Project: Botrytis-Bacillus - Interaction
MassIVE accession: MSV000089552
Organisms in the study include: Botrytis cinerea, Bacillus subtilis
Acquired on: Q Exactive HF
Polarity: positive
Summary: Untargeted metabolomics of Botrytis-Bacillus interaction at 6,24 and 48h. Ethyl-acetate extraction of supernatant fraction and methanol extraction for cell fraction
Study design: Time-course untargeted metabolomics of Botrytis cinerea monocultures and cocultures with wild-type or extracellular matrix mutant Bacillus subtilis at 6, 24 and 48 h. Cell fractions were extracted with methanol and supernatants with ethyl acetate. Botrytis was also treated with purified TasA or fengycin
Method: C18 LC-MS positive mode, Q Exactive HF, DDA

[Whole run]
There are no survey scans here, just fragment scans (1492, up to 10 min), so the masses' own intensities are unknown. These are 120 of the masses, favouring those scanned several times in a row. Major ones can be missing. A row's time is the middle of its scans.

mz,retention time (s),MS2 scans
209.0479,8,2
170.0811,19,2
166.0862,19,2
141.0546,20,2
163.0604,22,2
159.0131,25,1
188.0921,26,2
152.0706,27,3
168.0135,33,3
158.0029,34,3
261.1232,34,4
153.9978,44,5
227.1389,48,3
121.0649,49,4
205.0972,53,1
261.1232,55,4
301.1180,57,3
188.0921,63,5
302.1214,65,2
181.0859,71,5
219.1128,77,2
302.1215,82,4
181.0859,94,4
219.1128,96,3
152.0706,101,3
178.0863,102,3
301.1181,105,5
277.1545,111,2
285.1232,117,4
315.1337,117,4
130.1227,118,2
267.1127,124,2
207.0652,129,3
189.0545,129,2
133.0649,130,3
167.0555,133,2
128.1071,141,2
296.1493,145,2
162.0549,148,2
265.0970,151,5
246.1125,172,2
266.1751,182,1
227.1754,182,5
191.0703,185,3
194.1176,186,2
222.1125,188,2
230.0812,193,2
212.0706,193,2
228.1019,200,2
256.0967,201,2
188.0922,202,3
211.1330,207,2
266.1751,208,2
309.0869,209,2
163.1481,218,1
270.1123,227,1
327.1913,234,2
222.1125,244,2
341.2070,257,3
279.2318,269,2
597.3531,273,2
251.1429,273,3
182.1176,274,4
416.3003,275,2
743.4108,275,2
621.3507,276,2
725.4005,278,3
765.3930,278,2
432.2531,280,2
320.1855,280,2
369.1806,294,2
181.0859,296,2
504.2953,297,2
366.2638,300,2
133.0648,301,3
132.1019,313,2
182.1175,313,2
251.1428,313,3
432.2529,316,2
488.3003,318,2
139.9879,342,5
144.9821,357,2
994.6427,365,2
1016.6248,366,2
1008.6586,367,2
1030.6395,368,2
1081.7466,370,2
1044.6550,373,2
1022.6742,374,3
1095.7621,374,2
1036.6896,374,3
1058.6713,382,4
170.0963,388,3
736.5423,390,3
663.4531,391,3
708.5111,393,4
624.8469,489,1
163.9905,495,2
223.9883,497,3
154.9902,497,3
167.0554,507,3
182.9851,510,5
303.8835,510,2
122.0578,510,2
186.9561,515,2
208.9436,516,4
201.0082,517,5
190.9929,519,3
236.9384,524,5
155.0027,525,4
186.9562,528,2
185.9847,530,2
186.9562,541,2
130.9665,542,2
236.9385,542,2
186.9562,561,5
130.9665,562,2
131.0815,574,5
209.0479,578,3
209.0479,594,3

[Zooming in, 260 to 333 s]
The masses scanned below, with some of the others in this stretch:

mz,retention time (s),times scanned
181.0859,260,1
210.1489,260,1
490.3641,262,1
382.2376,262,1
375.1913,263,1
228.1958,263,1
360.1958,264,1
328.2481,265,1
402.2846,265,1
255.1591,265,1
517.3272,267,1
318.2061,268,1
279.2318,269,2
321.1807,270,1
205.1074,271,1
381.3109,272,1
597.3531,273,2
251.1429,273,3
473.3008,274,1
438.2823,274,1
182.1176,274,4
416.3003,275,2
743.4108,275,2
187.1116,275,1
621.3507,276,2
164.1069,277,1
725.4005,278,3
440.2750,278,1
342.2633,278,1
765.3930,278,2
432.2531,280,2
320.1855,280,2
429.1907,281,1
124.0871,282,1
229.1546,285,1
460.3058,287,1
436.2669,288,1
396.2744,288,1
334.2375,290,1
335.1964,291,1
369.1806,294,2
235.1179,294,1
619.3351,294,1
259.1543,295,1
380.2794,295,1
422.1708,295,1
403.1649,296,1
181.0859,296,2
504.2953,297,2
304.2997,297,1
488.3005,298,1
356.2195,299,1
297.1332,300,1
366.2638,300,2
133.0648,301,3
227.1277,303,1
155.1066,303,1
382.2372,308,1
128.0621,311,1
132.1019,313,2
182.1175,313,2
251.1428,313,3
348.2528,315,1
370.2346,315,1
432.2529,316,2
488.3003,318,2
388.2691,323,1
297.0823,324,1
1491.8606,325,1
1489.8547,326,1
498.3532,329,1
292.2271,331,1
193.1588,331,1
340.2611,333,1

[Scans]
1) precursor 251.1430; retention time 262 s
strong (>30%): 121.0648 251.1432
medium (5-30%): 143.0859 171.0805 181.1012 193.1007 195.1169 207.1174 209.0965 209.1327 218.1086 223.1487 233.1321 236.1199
Ion formula C18H19O+; adduct and structure open. (p = 0.99).
Peaks: 121.0648 C8H9O+ (C10H10 lost) | 143.0859 C11H11+ (C7H8O lost) | 171.0805 C12H11O+ (C6H8 lost) | 181.1012 C14H13+ (C4H6O lost) | 193.1007 C15H13+ (C3H6O lost) | 195.1169 C15H15+ (C3H4O lost) | 207.1174 C16H15+ (C2H4O lost) | 209.0965 C15H13O+ (C3H6 lost) | 209.1327 C16H17+ (C2H2O lost) | 218.1086 C17H14+• | 223.1487 C17H19+ (CO lost) | 233.1321 C18H17+ (H2O lost) | 236.1199 C17H16O+• | 251.1432 C18H19O+ (precursor)

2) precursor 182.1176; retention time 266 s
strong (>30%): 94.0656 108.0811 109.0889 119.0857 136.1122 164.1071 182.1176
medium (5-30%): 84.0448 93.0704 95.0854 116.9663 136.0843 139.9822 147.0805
Ion formula C10H16NO2+; adduct and structure open. (p = 1.00).
Peaks: 84.0448 C4H6NO+ (C6H10O lost) | 93.0704 C7H9+ (C3H7NO2 lost) | 94.0656 C6H8N+ (C4H8O2 lost) | 95.0854 C7H11+ (C3H5NO2 lost) | 108.0811 C7H10N+ (C3H6O2 lost) | 119.0857 C9H11+ (CH5NO2 lost) | 136.1122 C9H14N+ (CH2O2 lost) | 147.0805 C10H11O+ (H2O + NH3 lost) | 164.1071 C10H14NO+ (H2O lost) | 182.1176 C10H16NO2+ (precursor)

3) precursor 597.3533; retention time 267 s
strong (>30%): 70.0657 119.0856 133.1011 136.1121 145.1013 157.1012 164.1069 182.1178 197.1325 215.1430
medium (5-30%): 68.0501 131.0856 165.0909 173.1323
Ion formula probably C34H49N2O7+. (p = 0.63).
Peaks: 68.0501 C4H6N+ | 70.0657 C4H8N+ | 119.0856 C9H11+ | 131.0856 C10H11+ | 133.1011 C10H13+ | 136.1121 C9H14N+ | 145.1013 C11H13+ | 157.1012 C12H13+ | 164.1069 C10H14NO+ | 165.0909 C10H13O2+ | 173.1323 C13H17+ | 182.1178 C10H16NO2+ | 197.1325 C15H17+ | 215.1430 C15H19O+

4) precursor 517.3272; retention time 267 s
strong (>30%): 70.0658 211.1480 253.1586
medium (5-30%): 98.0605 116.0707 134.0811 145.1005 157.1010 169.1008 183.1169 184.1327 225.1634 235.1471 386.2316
Small ions: 157.1010 C12H13+, 134.0811 C5H12NO3+, 116.0707 C5H10NO2+, 98.0605 C5H8NO+, 70.0658 C4H8N+. Commonly read as 70.0658 (proline immonium), though other structures fit.

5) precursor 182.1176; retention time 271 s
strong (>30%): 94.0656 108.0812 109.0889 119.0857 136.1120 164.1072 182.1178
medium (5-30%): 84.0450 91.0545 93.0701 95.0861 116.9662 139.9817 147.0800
Ion formula C10H16NO2+; adduct and structure open. (p = 1.00).
Peaks: 84.0450 C4H6NO+ (C6H10O lost) | 91.0545 C7H7+ (C3H9NO2 lost) | 93.0701 C7H9+ (C3H7NO2 lost) | 94.0656 C6H8N+ (C4H8O2 lost) | 95.0861 C7H11+ (C3H5NO2 lost) | 108.0812 C7H10N+ (C3H6O2 lost) | 119.0857 C9H11+ (CH5NO2 lost) | 136.1120 C9H14N+ (CH2O2 lost) | 147.0800 C10H11O+ (H2O + NH3 lost) | 164.1072 C10H14NO+ (H2O lost) | 182.1178 C10H16NO2+ (precursor)

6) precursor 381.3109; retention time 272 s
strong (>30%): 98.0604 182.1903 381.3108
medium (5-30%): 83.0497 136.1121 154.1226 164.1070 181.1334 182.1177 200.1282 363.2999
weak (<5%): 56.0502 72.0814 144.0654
Likely formula C22H40N2O3 ([M+H]+, ion C22H41N2O3+). (p = 0.87).
Chance of each structure for C22H40N2O3 [M+H]+: 0.29 CC1(C)CC2(CC(C)(C)N1O)OC1(CCCCCCCCCCC1)NC2=O | 0.04 CC1(C)CC2(CC(C)(CO)N1)OC1(CCCCCCCCCCC1)NC2=O (in silico) | 0.67 something else
Peaks: 56.0502 C3H6N+ | 72.0814 C4H10N+ | 83.0497 C5H7O+ | 98.0604 C5H8NO+ | 136.1121 C9H14N+ | 144.0654 C6H10NO3+ | 154.1226 C9H16NO+ | 164.1070 C10H14NO+ | 181.1334 C10H17N2O+ | 182.1177 C10H16NO2+ (C12H25NO lost) | 182.1903 C12H24N+ (C10H17NO3 lost) | 200.1282 C10H18NO3+ (C12H23N lost) | 381.3108 C22H41N2O3+ (precursor)

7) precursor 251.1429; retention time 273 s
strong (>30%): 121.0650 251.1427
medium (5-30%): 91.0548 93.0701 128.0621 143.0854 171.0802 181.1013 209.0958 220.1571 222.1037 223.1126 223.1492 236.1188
Ion formula C18H19O+; adduct and structure open. (p = 0.99).
Peaks: 91.0548 C7H7+ (C11H12O lost) | 93.0701 C7H9+ (C11H10O lost) | 121.0650 C8H9O+ (C10H10 lost) | 128.0621 C10H8+• | 143.0854 C11H11+ (C7H8O lost) | 171.0802 C12H11O+ (C6H8 lost) | 181.1013 C14H13+ (C4H6O lost) | 209.0958 C15H13O+ (C3H6 lost) | 222.1037 C16H14O+• | 223.1126 C16H15O+ (C2H4 lost) | 223.1492 C17H19+ (CO lost) | 251.1427 C18H19O+ (precursor)

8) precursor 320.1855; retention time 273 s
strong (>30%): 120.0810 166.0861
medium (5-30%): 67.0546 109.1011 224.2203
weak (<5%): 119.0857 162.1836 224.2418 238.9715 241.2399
Ion formula C18H26NO4+; adduct and structure open. (p = 1.00). Likely class: Carboxylic acids and derivatives.
Peaks: 67.0546 C5H7+ | 109.1011 C8H13+ | 119.0857 C9H11+ | 120.0810 C8H10N+ | 166.0861 C9H12NO2+ (C9H14O2 lost)

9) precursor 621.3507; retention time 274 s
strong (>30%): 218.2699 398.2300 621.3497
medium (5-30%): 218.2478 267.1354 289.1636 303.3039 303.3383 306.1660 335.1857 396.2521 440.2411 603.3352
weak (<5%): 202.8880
Likely formula C34H50N2O7 ([M+Na]+, ion C34H50N2NaO7+). This scan alone may not settle the call. (p = 0.74).
Peaks: 289.1636 C12H26NaO6+ | 335.1857 C19H27O5+ | 396.2521 C23H35NNaO3+ | 398.2300 C22H33NNaO4+ | 440.2411 C24H35NNaO5+ (C10H15NO2 lost) | 621.3497 C34H50N2NaO7+ (precursor)

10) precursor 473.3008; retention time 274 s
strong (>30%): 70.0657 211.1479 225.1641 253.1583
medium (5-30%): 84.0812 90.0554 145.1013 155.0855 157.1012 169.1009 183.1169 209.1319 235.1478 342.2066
Small ions: 157.1012 C12H13+, 155.0855 C12H11+, 145.1013 C11H13+, 90.0554 C3H8NO2+, 84.0812 C5H10N+, 70.0657 C4H8N+. Commonly read as 70.0657 (proline immonium), though other structures fit.

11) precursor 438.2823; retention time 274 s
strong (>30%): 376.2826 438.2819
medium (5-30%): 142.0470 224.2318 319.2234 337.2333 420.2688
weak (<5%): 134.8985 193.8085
Ion formula C22H41NNaO6+; adduct and structure open. Another ion of the same compound would help confirm this.

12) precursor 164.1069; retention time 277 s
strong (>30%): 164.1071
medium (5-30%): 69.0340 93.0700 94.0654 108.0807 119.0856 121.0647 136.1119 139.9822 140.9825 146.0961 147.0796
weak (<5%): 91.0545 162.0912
Ion formula C10H14NO+; adduct and structure open. (p = 1.00).
Chance of each structure for C10H13NO [M+H]+: 0.10 2,3,6,7-Tetrahydro-7-methylcyclopent[b]azepin-8(1H)-one, CC1CC2=C(NCCC=C2)C1=O | 0.90 something else
Peaks: 69.0340 C4H5O+ (C6H9N lost) | 91.0545 C7H7+ (C3H7NO lost) | 93.0700 C7H9+ (C3H5NO lost) | 94.0654 C6H8N+ (C4H6O lost) | 108.0807 C7H10N+ (C3H4O lost) | 119.0856 C9H11+ (CH3NO lost) | 121.0647 C8H9O+ (C2H5N lost) | 136.1119 C9H14N+ (CO lost) | 146.0961 C10H12N+ (H2O lost) | 164.1071 C10H14NO+ (precursor)

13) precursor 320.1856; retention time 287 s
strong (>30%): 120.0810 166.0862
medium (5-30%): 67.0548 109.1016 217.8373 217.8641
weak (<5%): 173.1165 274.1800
Level 3: related to the [M+H]+ ion of 3-hydroxynonanoyl phenylalanine, CCCCCCC(O)CC(=O)NC(Cc1ccccc1)C(=O)O, with -H2 (-2.0157 Da). Formula C18H25NO4, [M+H]+. Reads as two fewer hydrogens (one more ring or double bond). The formula is firmer than the structure.
Peaks: 67.0548 C5H7+ | 109.1016 C8H13+ | 120.0810 C8H10N+ | 166.0862 C9H12NO2+ (C9H14O2 lost) | 274.1800 C17H24NO2+ (CH2O2 lost)

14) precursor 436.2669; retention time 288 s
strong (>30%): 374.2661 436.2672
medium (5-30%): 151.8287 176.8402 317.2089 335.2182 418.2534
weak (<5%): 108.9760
Likely formula C22H39NO6 ([M+Na]+, ion C22H39NNaO6+). This scan alone may not settle the call. (p = 0.92).
Peaks: 317.2089 C18H30NaO3+ (C4H9NO3 lost) | 374.2661 C21H37NNaO3+ (CH2O3 lost) | 436.2672 C22H39NNaO6+ (precursor)

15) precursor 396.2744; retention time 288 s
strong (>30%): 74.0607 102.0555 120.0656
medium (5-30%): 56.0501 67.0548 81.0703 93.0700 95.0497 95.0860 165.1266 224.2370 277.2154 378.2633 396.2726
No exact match. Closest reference: FA 18:3 amide of threonine ([M+H]+ 380.2795), shifted by +15.9949 (+O). Formula C22H37NO5, [M+H]+. Most simply an extra oxygen (hydroxylated or oxidized form), position undetermined. The formula is firmer than the structure.
Peaks: 56.0501 C3H6N+ | 67.0548 C5H7+ | 74.0607 C3H8NO+ | 81.0703 C6H9+ | 93.0700 C7H9+ | 95.0497 C6H7O+ | 95.0860 C7H11+ | 102.0555 C4H8NO2+ | 120.0656 C4H10NO3+ | 396.2726 C22H38NO5+ (precursor)

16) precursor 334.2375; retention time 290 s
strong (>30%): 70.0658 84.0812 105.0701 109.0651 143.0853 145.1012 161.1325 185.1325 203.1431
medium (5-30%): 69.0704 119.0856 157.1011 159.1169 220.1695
Ion formula C20H32NO3+; adduct and structure open. (p = 1.00).
Peaks: 69.0704 C5H9+ | 70.0658 C4H8N+ | 84.0812 C5H10N+ | 105.0701 C8H9+ | 109.0651 C7H9O+ | 119.0856 C9H11+ | 143.0853 C11H11+ (C9H21NO3 lost) | 145.1012 C11H13+ (C9H19NO3 lost) | 157.1011 C12H13+ (C8H19NO3 lost) | 159.1169 C12H15+ (C8H17NO3 lost) | 161.1325 C12H17+ (C8H15NO3 lost) | 185.1325 C14H17+ (C6H15NO3 lost) | 203.1431 C14H19O+ (C6H13NO2 lost) | 220.1695 C14H22NO+ (C6H10O2 lost)

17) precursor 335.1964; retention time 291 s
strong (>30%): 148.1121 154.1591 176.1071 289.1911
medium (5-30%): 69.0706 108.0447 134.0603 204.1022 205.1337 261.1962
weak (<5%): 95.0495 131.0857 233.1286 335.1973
Likely formula C18H26N2O4 ([M+H]+, ion C18H27N2O4+). (p = 0.86). Likely class: Carboxylic acids and derivatives.
Peaks: 69.0706 C5H9+ | 95.0495 C6H7O+ | 108.0447 C6H6NO+ | 131.0857 C10H11+ | 134.0603 C8H8NO+ | 148.1121 C10H14N+ (C8H13NO4 lost) | 154.1591 C10H20N+ (C8H7NO4 lost) | 176.1071 C11H14NO+ (C7H13NO3 lost) | 204.1022 C12H14NO2+ (C6H13NO2 lost) | 205.1337 C12H17N2O+ (C6H10O3 lost) | 233.1286 C13H17N2O2+ (C5H10O2 lost) | 261.1962 C16H25N2O+ (C2H2O3 lost) | 289.1911 C17H25N2O2+ (CH2O2 lost) | 335.1973 C18H27N2O4+ (precursor)

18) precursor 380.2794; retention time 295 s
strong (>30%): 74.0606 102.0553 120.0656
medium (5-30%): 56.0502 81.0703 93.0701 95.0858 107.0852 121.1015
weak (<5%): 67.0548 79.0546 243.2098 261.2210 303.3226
Likely formula C22H37NO4 ([M+H]+, ion C22H38NO4+). (p = 0.97).
Peaks: 56.0502 C3H6N+ | 67.0548 C5H7+ | 74.0606 C3H8NO+ | 79.0546 C6H7+ | 81.0703 C6H9+ | 93.0701 C7H9+ | 95.0858 C7H11+ | 102.0553 C4H8NO2+ | 107.0852 C8H11+ | 120.0656 C4H10NO3+ | 121.1015 C9H13+

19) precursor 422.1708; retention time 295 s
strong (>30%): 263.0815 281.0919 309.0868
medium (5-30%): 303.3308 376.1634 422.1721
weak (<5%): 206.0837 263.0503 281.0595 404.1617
Likely formula C23H23N3O5 ([M+H]+, ion C23H24N3O5+). (p = 0.88).
Chance of each structure for C23H23N3O5 [M+H]+: 0.11 CC(C)CC(NC(=O)c1cc2c([nH]c3ccccc32)c(-c2ccc(CO)o2)n1)C(=O)O (in silico) | 0.08 CCC(C)C(NC(=O)c1cc2c([nH]c3ccccc32)c(-c2ccc(CO)o2)n1)C(=O)O (in silico) | 0.81 something else
Peaks: 263.0815 C16H11N2O2+ (C7H13NO3 lost) | 281.0919 C16H13N2O3+ (C7H11NO2 lost) | 309.0868 C17H13N2O4+ (C6H11NO lost) | 422.1721 C23H24N3O5+ (precursor)

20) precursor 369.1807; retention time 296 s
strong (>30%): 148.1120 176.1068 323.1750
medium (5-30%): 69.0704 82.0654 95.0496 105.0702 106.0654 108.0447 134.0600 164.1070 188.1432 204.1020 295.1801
Likely formula C21H24N2O4 ([M+H]+, ion C21H25N2O4+). (p = 0.80). Likely class: Carboxylic acids and derivatives.
Peaks: 69.0704 C5H9+ | 82.0654 C5H8N+ | 95.0496 C6H7O+ | 105.0702 C8H9+ | 106.0654 C7H8N+ | 108.0447 C6H6NO+ | 134.0600 C8H8NO+ | 148.1120 C10H14N+ | 164.1070 C10H14NO+ | 176.1068 C11H14NO+ (C10H11NO3 lost) | 188.1432 C13H18N+ (C8H7NO4 lost) | 204.1020 C12H14NO2+ (C9H11NO2 lost) | 295.1801 C19H23N2O+ (C2H2O3 lost) | 323.1750 C20H23N2O2+ (CH2O2 lost)

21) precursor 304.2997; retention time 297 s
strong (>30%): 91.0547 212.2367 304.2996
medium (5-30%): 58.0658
[M]+ of C21H38N: Benzododecinium, CCCCCCCCCCCC[N+](C)(C)Cc1ccccc1, or an isomer much like it. (p = 0.97). Likely class: Benzene and substituted derivatives.
Peaks: 58.0658 C3H8N+ | 91.0547 C7H7+ | 304.2996 C21H38N+ (precursor)

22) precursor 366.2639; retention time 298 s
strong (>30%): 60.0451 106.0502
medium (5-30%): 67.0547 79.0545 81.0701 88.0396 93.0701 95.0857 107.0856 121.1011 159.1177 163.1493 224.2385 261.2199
C21H35NO4, [M+H]+: FA 18:3 amide of serine or an isomer (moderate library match).
Peaks: 60.0451 C2H6NO+ | 67.0547 C5H7+ | 79.0545 C6H7+ | 81.0701 C6H9+ | 88.0396 C3H6NO2+ | 93.0701 C7H9+ | 95.0857 C7H11+ | 106.0502 C3H8NO3+ | 107.0856 C8H11+ | 121.1011 C9H13+ | 159.1177 C12H15+ | 163.1493 C12H19+

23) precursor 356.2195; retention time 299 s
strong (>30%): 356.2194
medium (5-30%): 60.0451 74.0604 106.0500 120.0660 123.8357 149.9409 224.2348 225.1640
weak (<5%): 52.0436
Ion formula C20H31NNaO3+; adduct and structure open. Another ion of the same compound would help confirm this. (p = 0.95).
Peaks: 60.0451 C2H6NO+ | 74.0604 C3H8NO+ | 106.0500 C3H8NO3+ | 120.0660 C4H10NO3+ | 225.1640 C17H21+ | 356.2194 C20H31NNaO3+ (precursor)

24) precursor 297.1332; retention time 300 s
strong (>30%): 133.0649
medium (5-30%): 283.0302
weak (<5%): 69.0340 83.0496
Likely formula C15H20O6 ([M+H]+, ion C15H21O6+). (p = 0.93). Likely class: Benzene and substituted derivatives.
Peaks: 69.0340 C4H5O+ | 133.0649 C9H9O+ (C6H12O5 lost)

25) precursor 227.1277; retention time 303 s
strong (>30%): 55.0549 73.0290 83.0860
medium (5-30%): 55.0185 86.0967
Likely formula C12H18O4 ([M+H]+, ion C12H19O4+). (p = 0.99).
Chance of each structure for C12H18O4 [M+H]+: 0.49 1,6-Bis(acryloyloxy)hexane, C=CC(=O)OCCCCCCOC(=O)C=C | 0.07 (3-methyl-5-prop-2-enoyloxypentyl) prop-2-enoate, C=CC(=O)OCCC(C)CCOC(=O)C=C | 0.04 2-prop-2-enoyloxyhexyl prop-2-enoate, C=CC(=O)OCC(CCCC)OC(=O)C=C | 0.04 5-prop-2-enoyloxyhexyl prop-2-enoate, C=CC(=O)OCCCCC(C)OC(=O)C=C | 0.36 something else
Peaks: 55.0185 C3H3O+ (C9H16O3 lost) | 55.0549 C4H7+ (C8H12O4 lost) | 73.0290 C3H5O2+ (C9H14O2 lost) | 83.0860 C6H11+ (C6H8O4 lost)

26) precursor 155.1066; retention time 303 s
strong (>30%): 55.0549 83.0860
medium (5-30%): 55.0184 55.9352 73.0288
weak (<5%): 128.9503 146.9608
Ion formula C9H15O2+; adduct and structure open. (p = 1.00).
Peaks: 55.0184 C3H3O+ (C6H12O lost) | 55.0549 C4H7+ (C5H8O2 lost) | 73.0288 C3H5O2+ (C6H10 lost) | 83.0860 C6H11+ (C3H4O2 lost)

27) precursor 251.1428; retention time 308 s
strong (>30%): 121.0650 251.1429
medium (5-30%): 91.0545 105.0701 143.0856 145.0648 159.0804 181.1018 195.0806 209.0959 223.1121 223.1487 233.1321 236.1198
Ion formula C18H19O+; adduct and structure open. (p = 0.99).
Peaks: 91.0545 C7H7+ (C11H12O lost) | 105.0701 C8H9+ (C10H10O lost) | 121.0650 C8H9O+ (C10H10 lost) | 143.0856 C11H11+ (C7H8O lost) | 145.0648 C10H9O+ (C8H10 lost) | 159.0804 C11H11O+ (C7H8 lost) | 181.1018 C14H13+ (C4H6O lost) | 195.0806 C14H11O+ (C4H8 lost) | 209.0959 C15H13O+ (C3H6 lost) | 223.1121 C16H15O+ (C2H4 lost) | 223.1487 C17H19+ (CO lost) | 233.1321 C18H17+ (H2O lost) | 236.1198 C17H16O+• | 251.1429 C18H19O+ (precursor)

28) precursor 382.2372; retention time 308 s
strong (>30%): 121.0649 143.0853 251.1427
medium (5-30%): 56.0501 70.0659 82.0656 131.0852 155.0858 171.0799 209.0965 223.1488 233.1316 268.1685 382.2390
Ion formula C24H32NO3+; adduct and structure open. (p = 0.96).
Peaks: 56.0501 C3H6N+ | 70.0659 C4H8N+ | 82.0656 C5H8N+ | 121.0649 C8H9O+ | 131.0852 C10H11+ | 143.0853 C11H11+ | 155.0858 C12H11+ | 171.0799 C12H11O+ | 209.0965 C15H13O+ (C9H19NO2 lost) | 223.1488 C17H19+ (C7H13NO3 lost) | 251.1427 C18H19O+ (C6H13NO2 lost) | 382.2390 C24H32NO3+ (precursor)

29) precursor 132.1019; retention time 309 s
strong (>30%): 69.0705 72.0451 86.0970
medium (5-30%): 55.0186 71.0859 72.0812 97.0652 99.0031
Likely formula C6H13NO2 ([M+H]+, ion C6H14NO2+). (p = 0.97).
Chance of each structure for C6H13NO2 [M+H]+: 0.07 2-hydroxy-4-methylpentanamide, CC(C)CC(O)C(N)=O | 0.05 2-hydroxy-3-methylpentanamide, CCC(C)C(O)C(N)=O | 0.04 2-hydroxyhexanamide, CCCCC(O)C(N)=O | 0.84 something else
Peaks: 55.0186 C3H3O+ | 69.0705 C5H9+ (CH5NO2 lost) | 71.0859 C5H11+ (CH3NO2 lost) | 72.0451 C3H6NO+ (C3H8O lost) | 72.0812 C4H10N+ (C2H4O2 lost) | 86.0970 C5H12N+ (CH2O2 lost) | 97.0652 C6H9O+ (H2O + NH3 lost)

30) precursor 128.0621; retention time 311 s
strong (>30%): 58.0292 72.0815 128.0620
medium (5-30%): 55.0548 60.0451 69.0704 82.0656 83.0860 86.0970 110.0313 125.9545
Unknown.

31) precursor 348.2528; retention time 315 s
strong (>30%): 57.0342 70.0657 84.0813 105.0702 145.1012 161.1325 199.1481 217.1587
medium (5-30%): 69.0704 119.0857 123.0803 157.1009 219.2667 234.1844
Ion formula C21H34NO3+; adduct and structure open. (p = 0.99).
Peaks: 57.0342 C3H5O+ | 69.0704 C5H9+ | 70.0657 C4H8N+ | 84.0813 C5H10N+ | 105.0702 C8H9+ | 119.0857 C9H11+ | 123.0803 C8H11O+ | 145.1012 C11H13+ | 157.1009 C12H13+ (C9H21NO3 lost) | 161.1325 C12H17+ (C9H17NO3 lost) | 199.1481 C15H19+ (C6H15NO3 lost) | 217.1587 C15H21O+ (C6H13NO2 lost)

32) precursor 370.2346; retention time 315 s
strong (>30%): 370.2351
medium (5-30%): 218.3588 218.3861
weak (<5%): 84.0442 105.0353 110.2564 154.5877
Ion formula C21H33NNaO3+; adduct and structure open. Another ion of the same compound would help confirm this.

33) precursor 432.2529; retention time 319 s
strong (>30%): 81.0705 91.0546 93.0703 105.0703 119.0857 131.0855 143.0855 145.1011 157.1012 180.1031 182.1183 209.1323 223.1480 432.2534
Ion formula C28H34NO3+; adduct and structure open. (p = 0.94).
Peaks: 81.0705 C6H9+ | 91.0546 C7H7+ | 93.0703 C7H9+ | 105.0703 C8H9+ | 119.0857 C9H11+ | 131.0855 C10H11+ | 143.0855 C11H11+ | 145.1011 C11H13+ | 157.1012 C12H13+ | 180.1031 C10H14NO2+ | 182.1183 C10H16NO2+ | 209.1323 C16H17+ | 223.1480 C17H19+ | 432.2534 C28H34NO3+ (precursor)

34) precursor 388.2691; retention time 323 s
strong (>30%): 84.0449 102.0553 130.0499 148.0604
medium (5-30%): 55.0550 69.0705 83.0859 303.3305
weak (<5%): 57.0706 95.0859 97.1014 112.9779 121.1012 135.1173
Likely formula C20H37NO6 ([M+H]+, ion C20H38NO6+). (p = 0.98).
Peaks: 55.0550 C4H7+ | 69.0705 C5H9+ | 83.0859 C6H11+ | 84.0449 C4H6NO+ | 95.0859 C7H11+ | 97.1014 C7H13+ | 102.0553 C4H8NO2+ | 130.0499 C5H8NO3+ | 135.1173 C10H15+ | 148.0604 C5H10NO4+

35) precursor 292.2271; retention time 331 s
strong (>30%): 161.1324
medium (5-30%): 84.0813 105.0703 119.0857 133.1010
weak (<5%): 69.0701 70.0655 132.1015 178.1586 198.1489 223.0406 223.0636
Ion formula C18H30NO2+; adduct and structure open. (p = 0.99).
Peaks: 69.0701 C5H9+ | 70.0655 C4H8N+ | 84.0813 C5H10N+ | 105.0703 C8H9+ (C10H21NO2 lost) | 119.0857 C9H11+ (C9H19NO2 lost) | 133.1010 C10H13+ (C8H17NO2 lost) | 161.1324 C12H17+ (C6H13NO2 lost)

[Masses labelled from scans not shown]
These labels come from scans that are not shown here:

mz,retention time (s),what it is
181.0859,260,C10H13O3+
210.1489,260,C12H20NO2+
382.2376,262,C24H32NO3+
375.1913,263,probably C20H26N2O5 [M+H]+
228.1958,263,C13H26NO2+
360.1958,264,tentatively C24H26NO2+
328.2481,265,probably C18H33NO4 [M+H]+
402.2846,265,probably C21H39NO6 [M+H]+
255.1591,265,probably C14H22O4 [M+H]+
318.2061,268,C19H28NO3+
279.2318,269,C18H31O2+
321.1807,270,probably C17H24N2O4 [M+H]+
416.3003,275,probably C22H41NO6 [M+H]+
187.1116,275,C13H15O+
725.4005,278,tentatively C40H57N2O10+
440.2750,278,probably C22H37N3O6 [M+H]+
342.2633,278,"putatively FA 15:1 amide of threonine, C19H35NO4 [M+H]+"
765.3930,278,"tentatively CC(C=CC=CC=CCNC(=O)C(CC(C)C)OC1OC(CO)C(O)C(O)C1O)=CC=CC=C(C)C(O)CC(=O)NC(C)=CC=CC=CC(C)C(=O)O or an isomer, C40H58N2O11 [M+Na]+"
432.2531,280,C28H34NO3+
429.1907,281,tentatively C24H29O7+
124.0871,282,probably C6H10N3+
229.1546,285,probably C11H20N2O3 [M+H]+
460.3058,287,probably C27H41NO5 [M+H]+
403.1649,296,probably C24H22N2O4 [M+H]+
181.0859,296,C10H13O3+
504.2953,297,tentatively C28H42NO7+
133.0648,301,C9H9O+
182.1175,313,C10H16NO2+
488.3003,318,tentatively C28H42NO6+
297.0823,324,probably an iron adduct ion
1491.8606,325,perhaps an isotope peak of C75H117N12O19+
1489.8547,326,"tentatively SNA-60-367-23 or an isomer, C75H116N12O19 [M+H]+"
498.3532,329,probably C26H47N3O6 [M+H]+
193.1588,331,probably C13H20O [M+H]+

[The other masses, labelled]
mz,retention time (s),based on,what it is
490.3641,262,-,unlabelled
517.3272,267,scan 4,unlabelled
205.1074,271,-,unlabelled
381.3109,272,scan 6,probably C22H40N2O3 [M+H]+
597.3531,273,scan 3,tentatively C34H49N2O7+
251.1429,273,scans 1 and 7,C18H19O+
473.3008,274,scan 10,unlabelled
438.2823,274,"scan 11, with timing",probably [M+Na]+ of the molecule that gives 416.3003 (C22H41NO6)
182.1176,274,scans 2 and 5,C10H16NO2+
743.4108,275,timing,probably [M+H]+ of the molecule that gives 765.3930 (C40H58N2O11)
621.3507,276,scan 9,probably C34H50N2O7 [M+Na]+
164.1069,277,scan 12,C10H14NO+
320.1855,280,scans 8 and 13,probably C18H25NO4 [M+H]+
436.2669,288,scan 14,probably C22H39NO6 [M+Na]+
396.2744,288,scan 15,probably C22H37NO5 [M+H]+
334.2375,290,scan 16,C20H32NO3+
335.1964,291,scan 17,probably C18H26N2O4 [M+H]+
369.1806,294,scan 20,probably C21H24N2O4 [M+H]+
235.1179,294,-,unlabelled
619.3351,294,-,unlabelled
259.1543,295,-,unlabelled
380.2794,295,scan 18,probably C22H37NO4 [M+H]+
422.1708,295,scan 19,probably C23H23N3O5 [M+H]+
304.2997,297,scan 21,"Benzododecinium or an isomer, C21H38N [M]+, usually a lab contaminant"
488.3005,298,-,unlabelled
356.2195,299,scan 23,probably C20H31NNaO3+
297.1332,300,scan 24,probably C15H20O6 [M+H]+
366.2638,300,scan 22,"tentatively FA 18:3 amide of serine or an isomer, C21H35NO4 [M+H]+"
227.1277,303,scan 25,probably C12H18O4 [M+H]+
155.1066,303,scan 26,C9H15O2+
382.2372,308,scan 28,C24H32NO3+
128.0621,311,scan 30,unlabelled
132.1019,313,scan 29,probably C6H13NO2 [M+H]+
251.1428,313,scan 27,C18H19O+
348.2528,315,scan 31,C21H34NO3+
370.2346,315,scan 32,probably C21H33NNaO3+
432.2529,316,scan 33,C28H34NO3+
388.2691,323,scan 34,probably C20H37NO6 [M+H]+
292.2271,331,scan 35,C18H30NO2+
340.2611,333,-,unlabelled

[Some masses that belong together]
- At 275 s, 2 masses probably come from one molecule, C22H41NO6: 416.3003 [M+H]+ and 438.2823 [M+Na]+.
- At 278 s, 2 masses probably come from one molecule, tentatively CC(C=CC=CC=CCNC(=O)C(CC(C)C)OC1OC(CO)C(O)C(O)C1O)=CC=CC=C(C)C(O)CC(=O)NC(C)=CC=CC=CC(C)C(=O)O or an isomer (C40H58N2O11): 765.3930 [M+Na]+ and 743.4108 [M+H]+.